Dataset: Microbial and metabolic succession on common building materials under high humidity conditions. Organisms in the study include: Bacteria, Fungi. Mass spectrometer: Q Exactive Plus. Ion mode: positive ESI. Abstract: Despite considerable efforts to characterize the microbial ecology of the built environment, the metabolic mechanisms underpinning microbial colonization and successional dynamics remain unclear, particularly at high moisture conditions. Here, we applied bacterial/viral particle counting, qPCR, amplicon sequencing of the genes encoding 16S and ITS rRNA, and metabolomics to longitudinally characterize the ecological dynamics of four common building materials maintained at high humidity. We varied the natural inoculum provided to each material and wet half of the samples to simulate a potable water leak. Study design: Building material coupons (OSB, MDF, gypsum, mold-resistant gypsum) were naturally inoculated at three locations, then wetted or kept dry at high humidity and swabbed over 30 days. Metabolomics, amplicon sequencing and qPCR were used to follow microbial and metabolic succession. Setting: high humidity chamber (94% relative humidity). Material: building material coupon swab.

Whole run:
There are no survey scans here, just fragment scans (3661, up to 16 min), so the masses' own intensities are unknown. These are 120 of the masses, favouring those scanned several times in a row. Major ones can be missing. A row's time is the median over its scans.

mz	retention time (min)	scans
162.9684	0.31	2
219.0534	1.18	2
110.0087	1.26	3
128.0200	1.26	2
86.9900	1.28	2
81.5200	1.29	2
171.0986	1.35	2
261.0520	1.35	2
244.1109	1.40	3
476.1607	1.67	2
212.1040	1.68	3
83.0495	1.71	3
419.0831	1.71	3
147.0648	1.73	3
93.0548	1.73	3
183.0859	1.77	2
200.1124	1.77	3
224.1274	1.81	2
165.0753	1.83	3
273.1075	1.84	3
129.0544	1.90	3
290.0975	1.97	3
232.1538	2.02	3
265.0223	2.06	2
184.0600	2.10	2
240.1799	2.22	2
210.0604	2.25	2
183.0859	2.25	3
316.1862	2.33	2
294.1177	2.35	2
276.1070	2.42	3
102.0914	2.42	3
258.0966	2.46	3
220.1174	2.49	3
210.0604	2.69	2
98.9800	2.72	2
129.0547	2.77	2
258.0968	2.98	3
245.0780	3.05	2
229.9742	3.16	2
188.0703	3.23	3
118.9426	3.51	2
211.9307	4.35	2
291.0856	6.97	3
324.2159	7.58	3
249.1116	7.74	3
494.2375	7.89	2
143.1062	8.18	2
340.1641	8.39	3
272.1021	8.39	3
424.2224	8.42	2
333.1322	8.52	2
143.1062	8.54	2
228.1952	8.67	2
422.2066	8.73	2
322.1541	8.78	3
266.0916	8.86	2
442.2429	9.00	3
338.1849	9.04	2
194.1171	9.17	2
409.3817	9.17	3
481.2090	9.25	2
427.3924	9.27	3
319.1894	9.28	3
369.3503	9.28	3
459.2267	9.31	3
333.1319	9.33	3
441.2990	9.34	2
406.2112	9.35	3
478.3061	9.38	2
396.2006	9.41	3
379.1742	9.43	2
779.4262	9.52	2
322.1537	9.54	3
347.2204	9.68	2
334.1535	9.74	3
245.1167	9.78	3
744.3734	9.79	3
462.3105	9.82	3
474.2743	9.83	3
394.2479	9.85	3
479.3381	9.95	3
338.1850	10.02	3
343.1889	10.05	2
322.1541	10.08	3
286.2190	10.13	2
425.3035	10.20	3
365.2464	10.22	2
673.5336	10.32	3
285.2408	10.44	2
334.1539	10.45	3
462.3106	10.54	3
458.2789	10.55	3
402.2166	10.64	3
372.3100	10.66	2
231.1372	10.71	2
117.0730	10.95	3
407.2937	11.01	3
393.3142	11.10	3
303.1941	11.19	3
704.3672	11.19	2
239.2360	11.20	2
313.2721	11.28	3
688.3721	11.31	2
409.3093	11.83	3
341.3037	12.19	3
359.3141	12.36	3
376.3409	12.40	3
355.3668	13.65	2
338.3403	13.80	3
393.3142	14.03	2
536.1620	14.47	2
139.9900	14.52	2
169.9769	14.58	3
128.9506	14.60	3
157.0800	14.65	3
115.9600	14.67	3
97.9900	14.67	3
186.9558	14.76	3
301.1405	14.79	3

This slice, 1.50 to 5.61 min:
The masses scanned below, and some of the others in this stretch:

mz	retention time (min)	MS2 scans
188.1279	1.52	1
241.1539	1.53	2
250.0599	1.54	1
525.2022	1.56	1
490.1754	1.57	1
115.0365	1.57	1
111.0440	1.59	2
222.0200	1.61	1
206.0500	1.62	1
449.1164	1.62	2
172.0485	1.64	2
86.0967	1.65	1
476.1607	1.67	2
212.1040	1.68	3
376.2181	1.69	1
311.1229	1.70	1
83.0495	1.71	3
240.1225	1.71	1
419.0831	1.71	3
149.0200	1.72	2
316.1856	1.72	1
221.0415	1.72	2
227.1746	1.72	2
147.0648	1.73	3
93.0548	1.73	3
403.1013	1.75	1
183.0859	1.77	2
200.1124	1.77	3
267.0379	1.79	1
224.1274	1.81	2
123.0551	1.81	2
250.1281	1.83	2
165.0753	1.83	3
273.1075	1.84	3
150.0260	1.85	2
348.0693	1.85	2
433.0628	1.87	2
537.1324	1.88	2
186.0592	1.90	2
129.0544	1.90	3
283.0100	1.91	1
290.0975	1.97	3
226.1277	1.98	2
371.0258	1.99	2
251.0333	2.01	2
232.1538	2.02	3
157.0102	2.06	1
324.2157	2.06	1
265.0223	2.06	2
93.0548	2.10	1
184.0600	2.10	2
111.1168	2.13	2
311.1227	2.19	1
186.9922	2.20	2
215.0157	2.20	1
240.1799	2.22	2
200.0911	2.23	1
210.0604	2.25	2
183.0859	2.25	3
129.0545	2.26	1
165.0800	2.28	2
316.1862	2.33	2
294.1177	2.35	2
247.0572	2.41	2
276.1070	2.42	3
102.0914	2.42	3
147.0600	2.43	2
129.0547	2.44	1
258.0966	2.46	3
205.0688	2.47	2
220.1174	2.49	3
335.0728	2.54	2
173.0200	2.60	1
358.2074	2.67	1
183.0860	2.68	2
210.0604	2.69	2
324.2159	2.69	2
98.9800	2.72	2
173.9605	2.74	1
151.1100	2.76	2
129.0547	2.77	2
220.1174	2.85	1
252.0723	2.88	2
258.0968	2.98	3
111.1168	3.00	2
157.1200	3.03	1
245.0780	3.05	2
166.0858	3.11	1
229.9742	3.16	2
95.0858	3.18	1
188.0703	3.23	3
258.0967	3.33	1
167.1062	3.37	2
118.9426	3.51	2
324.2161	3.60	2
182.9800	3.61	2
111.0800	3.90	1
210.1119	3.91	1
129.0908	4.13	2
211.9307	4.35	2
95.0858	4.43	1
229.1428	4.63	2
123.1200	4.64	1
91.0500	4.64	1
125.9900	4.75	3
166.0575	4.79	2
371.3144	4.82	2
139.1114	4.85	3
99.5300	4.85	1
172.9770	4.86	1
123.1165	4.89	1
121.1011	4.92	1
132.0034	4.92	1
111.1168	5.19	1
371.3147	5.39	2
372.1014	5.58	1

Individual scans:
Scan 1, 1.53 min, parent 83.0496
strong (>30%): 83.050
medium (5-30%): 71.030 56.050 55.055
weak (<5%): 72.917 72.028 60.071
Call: Mass differences fit CO to 55.055. By mass alone: 55.055 C4H7+.

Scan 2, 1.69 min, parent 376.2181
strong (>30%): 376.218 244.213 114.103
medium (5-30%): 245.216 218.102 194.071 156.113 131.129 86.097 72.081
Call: C15H30N5O6+; most likely C15H29N5O6 as [M+H]+. No structure assigned. (p = 0.95) Likely class: Carboxylic acids and derivatives.

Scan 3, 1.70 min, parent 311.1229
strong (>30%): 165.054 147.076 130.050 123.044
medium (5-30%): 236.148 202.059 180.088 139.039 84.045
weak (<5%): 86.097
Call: C14H19N2O6+; most likely C14H18N2O6 as [M+H]+. No structure assigned. (p = 0.97). Likely class: Phenylpropanoic acids.
Chance of each structure for C14H18N2O6 [M+H]+:
- NC(CCC(=O)NC(CC(=O)O)c1ccc(O)cc1)C(=O)O (in silico), p=14%
- not listed, p=86%

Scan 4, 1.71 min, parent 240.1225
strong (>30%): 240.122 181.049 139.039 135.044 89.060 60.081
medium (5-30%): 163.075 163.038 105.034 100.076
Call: Composition C12H18NO4+; not identified further. (p = 1.00). Likely class: Carboxylic acids and derivatives.
Chance of each structure for C12H17NO4 [M]+:
- 3-(3,4-dihydroxyphenyl)-2-(trimethylazaniumyl)propanoate, C[N+](C)(C)C(Cc1ccc(O)c(O)c1)C(=O)[O-], p=40%
- not listed, p=60%

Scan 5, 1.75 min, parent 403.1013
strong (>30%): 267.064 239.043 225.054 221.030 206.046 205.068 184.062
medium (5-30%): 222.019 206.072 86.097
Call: By mass alone: 86.097 C5H12N+.

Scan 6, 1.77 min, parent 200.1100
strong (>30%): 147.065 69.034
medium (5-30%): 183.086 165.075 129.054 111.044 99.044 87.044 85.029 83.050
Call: By mass alone: 83.050 C5H7O+, 69.034 C4H5O+.

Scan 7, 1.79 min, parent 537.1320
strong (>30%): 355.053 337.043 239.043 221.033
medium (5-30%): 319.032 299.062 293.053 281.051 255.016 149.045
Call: Ranked ion formulas (unconfirmed): C23H25N2O13+ 0.12.

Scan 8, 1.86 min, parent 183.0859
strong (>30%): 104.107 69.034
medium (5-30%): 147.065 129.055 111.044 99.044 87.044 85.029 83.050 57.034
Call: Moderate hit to Mannitol, OCC(O)C(O)C(O)C(O)CO; C6H14O6 as [M+H]+. The formula is firmer than the structure. Belongs to Organic oxygen compounds > Organooxygen compounds.

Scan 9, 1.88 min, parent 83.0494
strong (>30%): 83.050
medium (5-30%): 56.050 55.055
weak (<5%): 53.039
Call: Composition C5H7O+; not identified further. Possibly formed in the source. (p = 0.99)

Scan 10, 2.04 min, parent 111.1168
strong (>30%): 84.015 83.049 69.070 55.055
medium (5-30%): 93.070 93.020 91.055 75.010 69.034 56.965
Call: Mass differences fit C3H6 to 69.070, C4H8 to 55.055. Ion formula probably C8H15+. Some main peaks are unassigned, so the spectrum may be mixed.

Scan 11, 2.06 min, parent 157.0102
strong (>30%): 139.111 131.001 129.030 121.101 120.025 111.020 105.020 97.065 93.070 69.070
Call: No confident match or formula.

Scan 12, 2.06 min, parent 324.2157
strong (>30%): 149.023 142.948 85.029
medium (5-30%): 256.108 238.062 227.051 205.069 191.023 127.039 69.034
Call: Composition C18H30NO4+; not identified further. (p = 0.95) Likely class: Benzene and substituted derivatives. This scan alone may not settle the call.

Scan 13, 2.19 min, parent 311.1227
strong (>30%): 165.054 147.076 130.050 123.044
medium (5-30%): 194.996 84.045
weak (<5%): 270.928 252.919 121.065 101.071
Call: C14H19N2O6+; most likely C14H18N2O6 as [M+H]+. No structure assigned. (p = 0.98). Likely class: Phenylpropanoic acids.
Chance of each structure for C14H18N2O6 [M+H]+:
- NC(CCC(=O)NC(CC(=O)O)c1ccc(O)cc1)C(=O)O (in silico), p=14%
- not listed, p=86%

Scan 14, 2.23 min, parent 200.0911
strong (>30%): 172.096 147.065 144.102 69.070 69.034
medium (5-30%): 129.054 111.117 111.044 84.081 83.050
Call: Composition C9H14NO4+; not identified further. (p = 0.92)

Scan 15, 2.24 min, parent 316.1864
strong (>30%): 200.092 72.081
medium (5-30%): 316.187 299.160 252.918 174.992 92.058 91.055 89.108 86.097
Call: C14H26N3O5+; most likely C14H25N3O5 as [M+H]+. No structure assigned. (p = 0.97). Likely class: Carboxylic acids and derivatives.
Chance of each structure for C14H25N3O5 [M+H]+:
- CC(C)CC(NC(=O)C1OC1C(=O)O)C(=O)NCCCCN, p=37%
- CCC(C)C(NC(=O)C1OC1C(=O)O)C(=O)NCCCCN, p=11%
- not listed, p=52%

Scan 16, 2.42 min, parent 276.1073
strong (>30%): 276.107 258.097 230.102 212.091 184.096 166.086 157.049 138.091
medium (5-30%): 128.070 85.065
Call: Composition C11H18NO7+; not identified further. (p = 1.00) Likely class: Carboxylic acids and derivatives.

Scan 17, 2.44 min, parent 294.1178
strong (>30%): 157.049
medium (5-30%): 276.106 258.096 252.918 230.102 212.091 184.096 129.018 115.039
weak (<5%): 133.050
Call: Mass differences fit CH2O2 + H2O to 230.102. C11H20NO8+; most likely C11H19NO8 as [M+H]+. No structure assigned. (p = 0.74)

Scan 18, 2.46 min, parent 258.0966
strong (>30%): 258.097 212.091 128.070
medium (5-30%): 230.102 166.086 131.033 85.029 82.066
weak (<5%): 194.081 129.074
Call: Composition C11H16NO6+; not identified further. (p = 1.00) Likely class: Carboxylic acids and derivatives.

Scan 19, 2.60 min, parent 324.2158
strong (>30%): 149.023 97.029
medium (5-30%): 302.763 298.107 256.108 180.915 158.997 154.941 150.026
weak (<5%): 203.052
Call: Composition C18H30NO4+; not identified further. (p = 0.99) Likely class: Benzene and substituted derivatives.

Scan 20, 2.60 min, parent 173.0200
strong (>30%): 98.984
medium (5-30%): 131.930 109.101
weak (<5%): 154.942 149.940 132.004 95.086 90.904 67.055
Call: C3H10O6P+; most likely C3H9O6P as [M+H]+. No structure assigned. (p = 0.98).
Chance of each structure for C3H9O6P [M+H]+:
- Glycerol 3-phosphate, O=P(O)(O)OCC(O)CO, p=38%
- Glycerol 2-phosphate, O=P(O)(O)OC(CO)CO, p=11%
- 1,2-dihydroxypropyl dihydrogen phosphate, CC(O)C(O)OP(=O)(O)O, p=5%
- 1,1-dihydroxypropan-2-yl dihydrogen phosphate, CC(OP(=O)(O)O)C(O)O, p=4%
- not listed, p=42%

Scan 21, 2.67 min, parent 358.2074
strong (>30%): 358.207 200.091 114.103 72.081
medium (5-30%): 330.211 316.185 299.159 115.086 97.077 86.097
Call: C15H27N5O5, seen as [M+H]+. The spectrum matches 3-[[(2S)-1-(4-carbamimidamidobutylamino)-4-methyl-1-oxopentan-2-yl]carbamoyl]oxirane-2-carboxylic acid, CC(C)CC(NC(=O)C1OC1C(=O)O)C(=O)NCCCCN=C(N)N (MSI level 2). A positional isomer or stereoisomer could give the same spectrum. (Epoxides)

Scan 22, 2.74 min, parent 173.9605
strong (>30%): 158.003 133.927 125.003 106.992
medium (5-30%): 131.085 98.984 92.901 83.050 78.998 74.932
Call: No annotation.

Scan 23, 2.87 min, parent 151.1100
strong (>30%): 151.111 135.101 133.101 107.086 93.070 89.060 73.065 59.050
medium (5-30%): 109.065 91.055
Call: Composition C10H15O+; not identified further. (p = 0.92)

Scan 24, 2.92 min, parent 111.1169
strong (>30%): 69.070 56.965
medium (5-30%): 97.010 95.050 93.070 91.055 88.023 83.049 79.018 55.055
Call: Composition C8H15+; not identified further. (p = 1.00)

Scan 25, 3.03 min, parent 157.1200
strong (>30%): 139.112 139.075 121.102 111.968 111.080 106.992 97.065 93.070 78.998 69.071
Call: Composition C9H17O2+; not identified further. (p = 0.92)

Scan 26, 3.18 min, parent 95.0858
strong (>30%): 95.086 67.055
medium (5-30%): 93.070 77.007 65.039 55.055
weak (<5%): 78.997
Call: Composition C7H11+; not identified further. (p = 1.00)

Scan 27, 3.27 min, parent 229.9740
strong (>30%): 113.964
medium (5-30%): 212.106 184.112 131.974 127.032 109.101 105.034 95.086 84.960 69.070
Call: Unknown.

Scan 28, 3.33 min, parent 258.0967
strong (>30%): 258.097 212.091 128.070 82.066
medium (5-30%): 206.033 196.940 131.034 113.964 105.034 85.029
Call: C11H16NO6+; most likely C11H15NO6 as [M+H]+. No structure assigned. (p = 0.75). Likely class: Carboxylic acids and derivatives.
Chance of each structure for C11H15NO6 [M+H]+:
- 2-(2,7-dioxoazepan-1-yl)pentanedioic acid, O=C(O)CCC(C(=O)O)N1C(=O)CCCCC1=O, p=44%
- 2-(4-methyl-2,6-dioxopiperidin-1-yl)pentanedioic acid, CC1CC(=O)N(C(CCC(=O)O)C(=O)O)C(=O)C1, p=8%
- not listed, p=48%

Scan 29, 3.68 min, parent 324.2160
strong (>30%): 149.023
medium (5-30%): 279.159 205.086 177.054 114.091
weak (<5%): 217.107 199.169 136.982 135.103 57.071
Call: C18H30NO4+; most likely C18H26O4 as [M+NH4]+. No structure assigned. (p = 0.93) Likely class: Benzene and substituted derivatives.

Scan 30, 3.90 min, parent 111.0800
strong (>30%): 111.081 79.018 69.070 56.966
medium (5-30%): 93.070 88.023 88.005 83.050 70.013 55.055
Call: Composition C7H11O+; not identified further. (p = 0.99).
Chance of each structure for C7H10O [M+H]+:
- 4-methylhexa-3,5-dien-2-one, C=CC(C)=CC(C)=O, p=5%
- hepta-3,5-dien-2-one, CC=CC=CC(C)=O, p=5%
- not listed, p=90%

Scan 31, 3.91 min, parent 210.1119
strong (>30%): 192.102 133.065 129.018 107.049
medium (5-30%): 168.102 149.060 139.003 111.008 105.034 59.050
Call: Composition C11H16NO3+; not identified further. (p = 0.99)

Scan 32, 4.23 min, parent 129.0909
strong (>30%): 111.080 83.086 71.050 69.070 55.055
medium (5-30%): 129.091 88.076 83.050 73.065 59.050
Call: C7H13O2+; most likely C7H12O2 as [M+H]+. No structure assigned. (p = 0.92)

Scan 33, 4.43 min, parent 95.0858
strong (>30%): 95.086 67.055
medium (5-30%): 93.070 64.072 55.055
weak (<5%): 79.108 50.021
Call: Composition C7H11+; not identified further. (p = 1.00)

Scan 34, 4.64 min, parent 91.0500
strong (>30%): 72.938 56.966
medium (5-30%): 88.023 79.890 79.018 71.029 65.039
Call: No confident match or formula.

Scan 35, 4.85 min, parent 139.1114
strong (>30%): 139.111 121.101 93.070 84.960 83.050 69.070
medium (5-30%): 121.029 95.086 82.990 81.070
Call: Mass differences fit H2O to 121.101, C2H6O to 93.070, C4H8 to 83.050. Composition C9H15O+; not identified further. (p = 1.00).
Chance of each structure for C9H14O [M+H]+:
- Trans,cis-2,6-Nonadienal, CCC=CCCC=CC=O, p=14%
- 7-methyloct-6-en-1-yn-3-ol, C#CC(O)CCC=C(C)C, p=5%
- CC(C)C1C=CC(=O)CC1, p=5%
- not listed, p=76%

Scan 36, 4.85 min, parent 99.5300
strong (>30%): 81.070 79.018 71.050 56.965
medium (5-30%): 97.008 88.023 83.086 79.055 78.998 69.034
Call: Unassigned.

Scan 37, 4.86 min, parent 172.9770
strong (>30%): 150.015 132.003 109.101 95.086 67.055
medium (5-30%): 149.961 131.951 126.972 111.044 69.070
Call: Likely inorganic or metal-containing ion. This scan alone may not settle the call. (p = 0.78)

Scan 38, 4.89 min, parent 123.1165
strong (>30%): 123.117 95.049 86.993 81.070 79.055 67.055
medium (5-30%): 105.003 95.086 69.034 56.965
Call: Mass differences fit C2H4 to 95.086, C3H6 to 81.070, C4H8 to 67.055. Ion formula probably C9H15+. Possibly formed in the source. (p = 0.88)

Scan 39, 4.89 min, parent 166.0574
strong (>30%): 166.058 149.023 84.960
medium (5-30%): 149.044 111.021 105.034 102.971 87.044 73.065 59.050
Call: By mass alone: 87.044 C4H7O2+, 73.065 C4H9O+.

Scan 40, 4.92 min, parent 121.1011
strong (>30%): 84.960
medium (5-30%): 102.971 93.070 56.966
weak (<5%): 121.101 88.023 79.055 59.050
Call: Mass differences fit C2H4 to 93.070. Composition C9H13+; not identified further. Another ion of the same compound would help confirm this. Some main peaks are unassigned, so the spectrum may be mixed.

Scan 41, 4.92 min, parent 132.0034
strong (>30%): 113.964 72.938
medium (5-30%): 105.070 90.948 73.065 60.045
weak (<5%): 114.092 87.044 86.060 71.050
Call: No annotation.

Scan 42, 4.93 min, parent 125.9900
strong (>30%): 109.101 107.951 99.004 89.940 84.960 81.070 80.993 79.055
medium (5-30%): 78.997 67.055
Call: Not annotated.

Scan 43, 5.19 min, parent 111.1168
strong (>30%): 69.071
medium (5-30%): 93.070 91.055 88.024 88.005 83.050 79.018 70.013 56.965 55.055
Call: Composition C8H15+; not identified further. (p = 1.00)

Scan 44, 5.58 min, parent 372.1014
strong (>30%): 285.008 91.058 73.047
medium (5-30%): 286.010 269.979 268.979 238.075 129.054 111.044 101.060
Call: Likely siloxane background ion. (p = 0.95)

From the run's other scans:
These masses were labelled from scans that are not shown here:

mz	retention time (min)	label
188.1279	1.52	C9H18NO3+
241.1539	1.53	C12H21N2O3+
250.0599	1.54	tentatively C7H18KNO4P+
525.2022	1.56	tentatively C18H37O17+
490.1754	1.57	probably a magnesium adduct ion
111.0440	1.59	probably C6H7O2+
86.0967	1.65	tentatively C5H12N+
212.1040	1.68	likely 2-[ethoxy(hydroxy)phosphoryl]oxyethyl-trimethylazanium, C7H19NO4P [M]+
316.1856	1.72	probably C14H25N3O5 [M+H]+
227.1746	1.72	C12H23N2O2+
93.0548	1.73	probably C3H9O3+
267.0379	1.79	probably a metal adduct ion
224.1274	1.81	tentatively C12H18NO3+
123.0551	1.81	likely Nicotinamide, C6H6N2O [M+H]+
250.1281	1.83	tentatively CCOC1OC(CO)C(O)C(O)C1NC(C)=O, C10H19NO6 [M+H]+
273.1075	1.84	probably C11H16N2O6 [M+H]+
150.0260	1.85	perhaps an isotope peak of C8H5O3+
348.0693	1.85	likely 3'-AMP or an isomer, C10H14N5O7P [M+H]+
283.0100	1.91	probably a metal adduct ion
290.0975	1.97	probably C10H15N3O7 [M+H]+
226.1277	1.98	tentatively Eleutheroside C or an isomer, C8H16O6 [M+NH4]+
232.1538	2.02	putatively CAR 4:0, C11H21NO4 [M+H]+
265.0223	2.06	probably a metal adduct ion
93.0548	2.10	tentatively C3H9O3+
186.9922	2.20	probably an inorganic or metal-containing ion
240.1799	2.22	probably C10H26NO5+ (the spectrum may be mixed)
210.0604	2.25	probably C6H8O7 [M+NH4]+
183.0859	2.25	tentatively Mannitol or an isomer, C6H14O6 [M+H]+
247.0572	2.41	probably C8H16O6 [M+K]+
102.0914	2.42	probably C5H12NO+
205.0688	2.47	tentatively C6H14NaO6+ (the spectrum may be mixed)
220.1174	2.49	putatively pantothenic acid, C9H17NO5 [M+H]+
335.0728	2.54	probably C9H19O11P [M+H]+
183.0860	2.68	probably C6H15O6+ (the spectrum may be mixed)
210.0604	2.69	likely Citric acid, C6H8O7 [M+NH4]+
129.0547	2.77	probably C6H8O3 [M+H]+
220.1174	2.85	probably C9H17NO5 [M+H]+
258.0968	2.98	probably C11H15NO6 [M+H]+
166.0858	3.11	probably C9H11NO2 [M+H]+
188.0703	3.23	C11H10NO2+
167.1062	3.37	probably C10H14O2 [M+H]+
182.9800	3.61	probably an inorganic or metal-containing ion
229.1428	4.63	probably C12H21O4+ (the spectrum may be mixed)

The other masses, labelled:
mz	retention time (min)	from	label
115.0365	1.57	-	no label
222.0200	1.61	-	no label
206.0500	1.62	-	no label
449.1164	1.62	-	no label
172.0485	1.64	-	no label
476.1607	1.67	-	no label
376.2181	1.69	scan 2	probably C15H29N5O6 [M+H]+
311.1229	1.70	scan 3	probably C14H18N2O6 [M+H]+
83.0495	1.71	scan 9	C5H7O+
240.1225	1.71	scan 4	C12H18NO4+
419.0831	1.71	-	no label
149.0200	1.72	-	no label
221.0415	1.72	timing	probably [M+K]+ of the molecule that gives 183.0859 (tentatively Mannitol or an isomer)
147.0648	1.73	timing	probably [M+H-2H2O]+ of the molecule that gives 183.0859 (tentatively Mannitol or an isomer)
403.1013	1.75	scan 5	no label
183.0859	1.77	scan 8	tentatively Mannitol or an isomer, C6H14O6 [M+H]+
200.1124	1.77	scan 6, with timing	probably [M+NH4]+ of the molecule that gives 183.0859 (tentatively Mannitol or an isomer)
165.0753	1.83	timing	probably [M+H-H2O]+ of the molecule that gives 183.0859 (tentatively Mannitol or an isomer)
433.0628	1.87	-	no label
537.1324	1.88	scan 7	no label
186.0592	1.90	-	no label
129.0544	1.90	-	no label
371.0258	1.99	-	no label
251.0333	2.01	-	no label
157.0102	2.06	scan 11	no label
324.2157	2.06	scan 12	probably C18H30NO4+
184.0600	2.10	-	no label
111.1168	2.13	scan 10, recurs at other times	tentatively C8H15+ (the spectrum may be mixed) (perhaps background, or a peak's tail)
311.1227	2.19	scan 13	probably C14H18N2O6 [M+H]+
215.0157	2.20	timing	probably [M+Na]+ of the molecule that gives 210.0604 (C6H8O7)
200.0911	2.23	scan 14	C9H14NO4+
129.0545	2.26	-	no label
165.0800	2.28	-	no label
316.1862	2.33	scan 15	probably C14H25N3O5 [M+H]+
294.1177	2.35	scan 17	probably C11H19NO8 [M+H]+
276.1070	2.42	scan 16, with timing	probably [M+H-H2O]+ of the molecule that gives 294.1177 (C11H19NO8)
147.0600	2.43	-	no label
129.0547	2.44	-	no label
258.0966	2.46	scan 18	C11H16NO6+
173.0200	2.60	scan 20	probably C3H9O6P [M+H]+
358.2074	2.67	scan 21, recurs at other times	putatively 3-[[(2S)-1-(4-carbamimidamidobutylamino)-4-methyl-1-oxopentan-2-yl]carbamoyl]oxirane-2-carboxylic acid or an isomer, C15H27N5O5 [M+H]+, usually a lab contaminant (perhaps background, or a peak's tail)
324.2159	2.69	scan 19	C18H30NO4+
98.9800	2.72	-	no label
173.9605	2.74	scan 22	no label
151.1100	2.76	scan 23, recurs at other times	C10H15O+ (perhaps background, or a peak's tail)
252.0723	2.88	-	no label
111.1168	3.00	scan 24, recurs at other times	C8H15+ (perhaps background, or a peak's tail)
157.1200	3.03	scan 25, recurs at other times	C9H17O2+ (perhaps background, or a peak's tail)
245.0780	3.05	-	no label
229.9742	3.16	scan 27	no label
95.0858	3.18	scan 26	C7H11+
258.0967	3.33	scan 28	probably C11H15NO6 [M+H]+
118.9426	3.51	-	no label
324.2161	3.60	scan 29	probably C18H26O4 [M+NH4]+
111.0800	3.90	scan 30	C7H11O+
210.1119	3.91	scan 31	C11H16NO3+
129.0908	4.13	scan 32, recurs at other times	probably C7H12O2 [M+H]+ (perhaps background, or a peak's tail)
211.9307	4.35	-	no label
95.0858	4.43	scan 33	C7H11+
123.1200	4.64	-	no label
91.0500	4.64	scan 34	no label
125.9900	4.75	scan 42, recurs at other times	no label (perhaps background, or a peak's tail)
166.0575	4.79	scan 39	no label
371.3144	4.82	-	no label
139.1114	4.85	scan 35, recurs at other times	C9H15O+ (perhaps background, or a peak's tail)
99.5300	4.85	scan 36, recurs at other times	no label (perhaps background, or a peak's tail)
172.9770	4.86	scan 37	probably an inorganic or metal-containing ion
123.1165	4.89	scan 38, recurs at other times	tentatively C9H15+ (perhaps background, or a peak's tail)
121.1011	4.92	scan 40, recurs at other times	probably C9H13+ (the spectrum may be mixed) (perhaps background, or a peak's tail)
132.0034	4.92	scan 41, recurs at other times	no label (perhaps background, or a peak's tail)
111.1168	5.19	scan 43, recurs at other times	C8H15+ (perhaps background, or a peak's tail)
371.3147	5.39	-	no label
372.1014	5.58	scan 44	probably a siloxane background ion

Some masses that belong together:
- At 1.77 min, 5 masses probably come from one molecule, tentatively Mannitol or an isomer (C6H14O6): 183.0859 [M+H]+, 200.1124 [M+NH4]+, 221.0415 [M+K]+, 165.0753 [M+H-H2O]+ and 147.0648 [M+H-2H2O]+.
- At 2.25 min, 2 masses probably come from one molecule, C6H8O7: 210.0604 [M+NH4]+ and 215.0157 [M+Na]+.
- At 2.35 min, 2 masses probably come from one molecule, C11H19NO8: 294.1177 [M+H]+ and 276.1070 [M+H-H2O]+.